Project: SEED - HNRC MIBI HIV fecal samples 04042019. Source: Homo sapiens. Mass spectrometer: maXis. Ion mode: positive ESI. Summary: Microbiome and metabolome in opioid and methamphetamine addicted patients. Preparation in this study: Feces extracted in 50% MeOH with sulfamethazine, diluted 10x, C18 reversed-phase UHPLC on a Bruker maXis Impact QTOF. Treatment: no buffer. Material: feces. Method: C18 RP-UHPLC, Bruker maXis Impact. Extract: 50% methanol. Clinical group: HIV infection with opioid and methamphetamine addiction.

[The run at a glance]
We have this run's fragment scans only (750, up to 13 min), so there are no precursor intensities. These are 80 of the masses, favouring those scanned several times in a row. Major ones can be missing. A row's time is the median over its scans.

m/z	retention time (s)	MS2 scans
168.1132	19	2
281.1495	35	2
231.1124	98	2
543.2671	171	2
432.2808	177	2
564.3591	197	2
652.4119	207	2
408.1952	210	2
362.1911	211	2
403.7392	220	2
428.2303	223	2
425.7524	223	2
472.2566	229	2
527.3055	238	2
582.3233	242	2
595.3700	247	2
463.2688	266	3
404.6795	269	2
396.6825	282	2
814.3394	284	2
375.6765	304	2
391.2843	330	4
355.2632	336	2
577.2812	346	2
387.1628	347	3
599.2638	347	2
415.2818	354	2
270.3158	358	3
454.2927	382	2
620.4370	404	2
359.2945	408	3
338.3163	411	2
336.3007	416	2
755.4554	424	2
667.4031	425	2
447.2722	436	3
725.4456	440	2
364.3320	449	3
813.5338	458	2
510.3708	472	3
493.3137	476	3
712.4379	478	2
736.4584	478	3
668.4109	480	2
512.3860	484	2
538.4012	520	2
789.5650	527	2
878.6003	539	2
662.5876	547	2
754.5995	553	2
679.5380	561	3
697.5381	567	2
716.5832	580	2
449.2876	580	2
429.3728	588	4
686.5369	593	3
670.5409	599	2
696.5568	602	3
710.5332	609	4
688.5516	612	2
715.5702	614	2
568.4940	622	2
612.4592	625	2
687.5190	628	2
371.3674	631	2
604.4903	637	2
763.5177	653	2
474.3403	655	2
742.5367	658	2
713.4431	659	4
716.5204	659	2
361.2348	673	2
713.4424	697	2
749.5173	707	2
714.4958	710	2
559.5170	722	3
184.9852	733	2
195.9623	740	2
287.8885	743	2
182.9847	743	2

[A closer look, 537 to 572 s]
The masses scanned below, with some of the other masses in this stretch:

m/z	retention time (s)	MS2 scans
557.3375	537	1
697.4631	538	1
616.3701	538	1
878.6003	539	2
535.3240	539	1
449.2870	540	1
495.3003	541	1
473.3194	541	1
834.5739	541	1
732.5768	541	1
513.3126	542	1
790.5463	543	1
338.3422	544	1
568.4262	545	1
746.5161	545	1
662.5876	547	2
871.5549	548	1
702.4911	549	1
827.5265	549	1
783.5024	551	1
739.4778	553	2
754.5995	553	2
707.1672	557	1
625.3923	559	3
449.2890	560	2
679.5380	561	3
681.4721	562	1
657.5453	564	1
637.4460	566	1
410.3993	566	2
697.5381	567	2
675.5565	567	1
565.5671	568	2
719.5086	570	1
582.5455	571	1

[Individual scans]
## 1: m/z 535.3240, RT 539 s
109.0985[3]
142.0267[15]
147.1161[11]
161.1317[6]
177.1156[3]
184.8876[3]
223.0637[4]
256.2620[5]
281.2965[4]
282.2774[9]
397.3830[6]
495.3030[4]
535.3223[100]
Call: Small ions: 161.1317 C12H17+, 147.1161 C11H15+.

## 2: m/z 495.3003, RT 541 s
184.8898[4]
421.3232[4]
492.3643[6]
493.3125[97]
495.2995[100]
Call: Ion formula probably C33H39N2O2+. This scan alone may not settle the call.

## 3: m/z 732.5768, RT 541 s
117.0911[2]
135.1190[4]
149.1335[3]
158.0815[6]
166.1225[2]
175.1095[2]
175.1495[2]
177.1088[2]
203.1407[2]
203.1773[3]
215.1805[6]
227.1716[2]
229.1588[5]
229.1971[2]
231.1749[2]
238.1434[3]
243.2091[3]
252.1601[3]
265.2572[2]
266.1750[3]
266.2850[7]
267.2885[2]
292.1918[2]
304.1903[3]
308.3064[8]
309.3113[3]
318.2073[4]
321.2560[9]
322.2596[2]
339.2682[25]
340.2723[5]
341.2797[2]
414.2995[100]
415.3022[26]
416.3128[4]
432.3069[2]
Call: C44H78NO7+; most likely C44H77NO7 as [M+H]+. No structure assigned. (p = 0.85).
Structure candidates for C44H77NO7 [M+H]+, most likely first:
CCCCCCC(O)CCCCCCCCCCC(=O)OC1CCC2(C)C(CCC3C2CC(O)C2(C)C(C(C)CCC(=O)NCC(=O)O)CCC32)C1 (in silico) (16%)
not listed (84%)
Annotated peaks:
m/z 414.2995 C26H40NO3+
m/z 339.2682 C24H35O+
m/z 321.2560 C24H33+
m/z 229.1588 C16H21O+
m/z 158.0815 C7H12NO3+

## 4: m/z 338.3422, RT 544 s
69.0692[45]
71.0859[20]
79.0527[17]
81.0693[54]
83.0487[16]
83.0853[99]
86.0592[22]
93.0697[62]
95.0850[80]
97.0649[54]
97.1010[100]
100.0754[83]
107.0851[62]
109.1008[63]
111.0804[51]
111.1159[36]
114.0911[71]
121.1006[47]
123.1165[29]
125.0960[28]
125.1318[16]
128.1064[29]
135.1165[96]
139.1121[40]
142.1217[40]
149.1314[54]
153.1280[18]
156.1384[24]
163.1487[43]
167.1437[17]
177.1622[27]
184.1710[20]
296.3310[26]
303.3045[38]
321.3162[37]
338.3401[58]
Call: C22H44NO+; most likely C22H43NO as [M+H]+. No structure assigned. (p = 0.96). Likely class: Fatty Acyls.
Annotated peaks:
m/z 338.3401 C22H44NO+ precursor
m/z 303.3045 C22H39+ (loss of H2O + NH3)
m/z 296.3310 C20H42N+ (loss of C2H2O)
m/z 163.1487 C12H19+
m/z 156.1384 C9H18NO+
m/z 149.1314 C11H17+
m/z 142.1217 C8H16NO+
m/z 139.1121 C9H15O+
m/z 135.1165 C10H15+
m/z 128.1064 C7H14NO+
m/z 125.1318 C9H17+
m/z 125.0960 C8H13O+
m/z 123.1165 C9H15+
m/z 121.1006 C9H13+
m/z 114.0911 C6H12NO+
m/z 111.1159 C8H15+
m/z 111.0804 C7H11O+
m/z 109.1008 C8H13+
m/z 107.0851 C8H11+
m/z 100.0754 C5H10NO+
m/z 97.1010 C7H13+
m/z 97.0649 C6H9O+
m/z 95.0850 C7H11+
m/z 93.0697 C7H9+
m/z 86.0592 C4H8NO+
m/z 83.0853 C6H11+
m/z 83.0487 C5H7O+
m/z 81.0693 C6H9+
m/z 71.0859 C5H11+
m/z 69.0692 C5H9+

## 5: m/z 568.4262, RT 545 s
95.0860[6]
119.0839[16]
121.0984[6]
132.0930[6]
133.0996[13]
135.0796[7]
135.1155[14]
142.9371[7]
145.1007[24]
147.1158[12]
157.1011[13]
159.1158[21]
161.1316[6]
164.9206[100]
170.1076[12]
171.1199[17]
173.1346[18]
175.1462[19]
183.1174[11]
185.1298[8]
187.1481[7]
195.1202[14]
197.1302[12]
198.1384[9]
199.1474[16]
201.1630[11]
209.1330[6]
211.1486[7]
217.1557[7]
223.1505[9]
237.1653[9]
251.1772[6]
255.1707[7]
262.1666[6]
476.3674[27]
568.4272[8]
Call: Small ions: 161.1316 C12H17+, 159.1158 C12H15+, 157.1011 C12H13+, 145.1007 C11H13+.

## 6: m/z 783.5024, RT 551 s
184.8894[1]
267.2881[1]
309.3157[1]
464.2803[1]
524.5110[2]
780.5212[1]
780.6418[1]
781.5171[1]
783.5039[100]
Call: Ion formula probably C44H72NaO10+.

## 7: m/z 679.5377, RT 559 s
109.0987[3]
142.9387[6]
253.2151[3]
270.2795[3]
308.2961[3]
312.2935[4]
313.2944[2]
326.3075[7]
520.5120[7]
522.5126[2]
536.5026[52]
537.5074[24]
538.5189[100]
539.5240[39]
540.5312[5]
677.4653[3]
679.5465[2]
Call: [M+H]+ of PE-Cer 34:0;O3, C36H75N2O7P. (p = 0.97).
Annotated peaks:
m/z 538.5189 C34H68NO3+
m/z 536.5026 C34H66NO3+

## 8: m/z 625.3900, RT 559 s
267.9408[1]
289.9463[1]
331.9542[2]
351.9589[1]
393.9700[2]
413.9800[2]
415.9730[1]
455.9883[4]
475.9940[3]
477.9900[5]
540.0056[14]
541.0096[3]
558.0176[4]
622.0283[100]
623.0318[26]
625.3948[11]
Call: Ion formula probably C32H58NaO10+. Another ion of the same compound would help confirm this. Much of the strong signal is not assigned to this ion.

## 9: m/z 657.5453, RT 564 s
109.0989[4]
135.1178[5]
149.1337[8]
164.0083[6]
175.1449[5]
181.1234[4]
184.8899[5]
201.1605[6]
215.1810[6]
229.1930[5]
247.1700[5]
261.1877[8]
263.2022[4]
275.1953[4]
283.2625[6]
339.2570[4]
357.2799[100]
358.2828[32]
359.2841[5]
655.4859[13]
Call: Ion formula probably C42H73O5+. This scan alone may not settle the call.

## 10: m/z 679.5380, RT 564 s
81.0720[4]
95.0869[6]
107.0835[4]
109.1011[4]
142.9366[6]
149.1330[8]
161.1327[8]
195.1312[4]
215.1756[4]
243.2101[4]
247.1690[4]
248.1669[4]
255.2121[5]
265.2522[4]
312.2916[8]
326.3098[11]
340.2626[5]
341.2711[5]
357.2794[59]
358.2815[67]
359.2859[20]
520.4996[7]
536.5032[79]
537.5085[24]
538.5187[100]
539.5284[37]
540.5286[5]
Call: Likely the lipid PE-Cer 34:0;O3 (C36H75N2O7P, [M+H]+). (p = 0.89).
Annotated peaks:
m/z 538.5187 C34H68NO3+
m/z 536.5032 C34H66NO3+
m/z 340.2626 C23H34NO+
m/z 265.2522 C18H33O+
m/z 247.1690 C16H23O2+
m/z 243.2101 C18H27+
m/z 161.1327 C12H17+
m/z 149.1330 C11H17+

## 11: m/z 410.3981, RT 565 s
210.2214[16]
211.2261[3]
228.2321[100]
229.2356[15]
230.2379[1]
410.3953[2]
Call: The ion is C26H52NO2+. (p = 0.97). Likely class: Fatty Acyls.
Annotated peaks:
m/z 410.3953 C26H52NO2+ precursor
m/z 228.2321 C14H30NO+
m/z 210.2214 C14H28N+

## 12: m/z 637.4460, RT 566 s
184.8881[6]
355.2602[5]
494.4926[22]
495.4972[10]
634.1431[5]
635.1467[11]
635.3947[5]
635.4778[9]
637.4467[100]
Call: Ion formula probably C40H61O6+.

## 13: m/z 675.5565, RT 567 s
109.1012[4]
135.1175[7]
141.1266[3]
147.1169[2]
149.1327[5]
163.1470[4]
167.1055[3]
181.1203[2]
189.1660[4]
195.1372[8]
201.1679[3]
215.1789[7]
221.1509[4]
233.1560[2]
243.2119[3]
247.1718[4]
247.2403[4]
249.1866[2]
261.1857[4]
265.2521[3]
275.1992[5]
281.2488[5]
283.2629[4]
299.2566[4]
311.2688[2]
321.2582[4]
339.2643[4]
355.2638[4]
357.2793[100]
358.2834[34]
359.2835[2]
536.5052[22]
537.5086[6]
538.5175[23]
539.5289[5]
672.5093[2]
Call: Ion formula probably C42H75O6+. This scan alone may not settle the call.

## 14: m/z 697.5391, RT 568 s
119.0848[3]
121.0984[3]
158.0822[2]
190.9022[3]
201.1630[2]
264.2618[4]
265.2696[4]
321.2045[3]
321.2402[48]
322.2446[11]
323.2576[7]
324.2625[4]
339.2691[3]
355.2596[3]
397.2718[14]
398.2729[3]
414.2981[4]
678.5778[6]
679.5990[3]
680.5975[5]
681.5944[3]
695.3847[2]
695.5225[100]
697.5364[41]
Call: Ion formula probably C42H74NaO6+.

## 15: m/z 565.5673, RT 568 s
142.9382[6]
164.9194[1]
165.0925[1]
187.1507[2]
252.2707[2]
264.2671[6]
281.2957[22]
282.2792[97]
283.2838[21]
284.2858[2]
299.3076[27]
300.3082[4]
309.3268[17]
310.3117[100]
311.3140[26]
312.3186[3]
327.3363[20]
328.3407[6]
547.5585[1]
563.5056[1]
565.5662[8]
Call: Ion formula probably C36H73N2O2+. The call may need more than this one scan.

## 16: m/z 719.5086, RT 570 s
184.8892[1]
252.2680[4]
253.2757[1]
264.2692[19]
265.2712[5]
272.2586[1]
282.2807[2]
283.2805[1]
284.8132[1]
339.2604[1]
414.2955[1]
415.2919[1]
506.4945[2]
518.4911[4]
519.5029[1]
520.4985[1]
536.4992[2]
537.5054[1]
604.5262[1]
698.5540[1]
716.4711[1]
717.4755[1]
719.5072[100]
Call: Ion formula probably C40H72NaO9+. Another ion of the same compound would help confirm this.

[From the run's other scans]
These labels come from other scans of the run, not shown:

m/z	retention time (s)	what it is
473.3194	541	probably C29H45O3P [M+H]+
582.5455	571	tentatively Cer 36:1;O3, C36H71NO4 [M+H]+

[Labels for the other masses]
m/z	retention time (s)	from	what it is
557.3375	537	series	probably an ethoxylated polymer, in a series with steps of C2H4O
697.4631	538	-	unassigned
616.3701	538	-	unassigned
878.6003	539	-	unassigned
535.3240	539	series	probably an ethoxylated polymer, in a series with steps of C2H4O
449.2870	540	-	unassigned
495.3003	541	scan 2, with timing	tentatively C33H39N2O2+, though it may just be [M+Na]+ of the molecule that gives 473.3194 (C29H45O3P)
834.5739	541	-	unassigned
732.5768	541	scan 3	probably C44H77NO7 [M+H]+
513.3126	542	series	probably an ethoxylated polymer, in a series with steps of C2H4O
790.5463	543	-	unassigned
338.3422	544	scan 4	probably C22H43NO [M+H]+
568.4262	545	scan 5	unassigned
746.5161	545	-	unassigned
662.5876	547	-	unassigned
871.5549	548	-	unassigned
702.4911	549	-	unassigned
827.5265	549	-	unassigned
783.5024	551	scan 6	tentatively C44H72NaO10+
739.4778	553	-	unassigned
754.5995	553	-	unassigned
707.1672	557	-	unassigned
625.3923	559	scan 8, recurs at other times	tentatively C32H58NaO10+ (the spectrum may be mixed) (perhaps background, or a peak's tail)
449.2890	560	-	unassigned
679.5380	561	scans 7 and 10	PE-Cer 34:0;O3, C36H75N2O7P [M+H]+
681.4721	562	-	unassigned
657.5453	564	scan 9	tentatively C42H73O5+
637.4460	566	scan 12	tentatively C40H61O6+
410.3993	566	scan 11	C26H52NO2+
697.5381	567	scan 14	tentatively C42H74NaO6+
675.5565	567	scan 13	tentatively C42H75O6+
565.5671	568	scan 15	tentatively C36H73N2O2+
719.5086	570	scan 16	tentatively C40H72NaO9+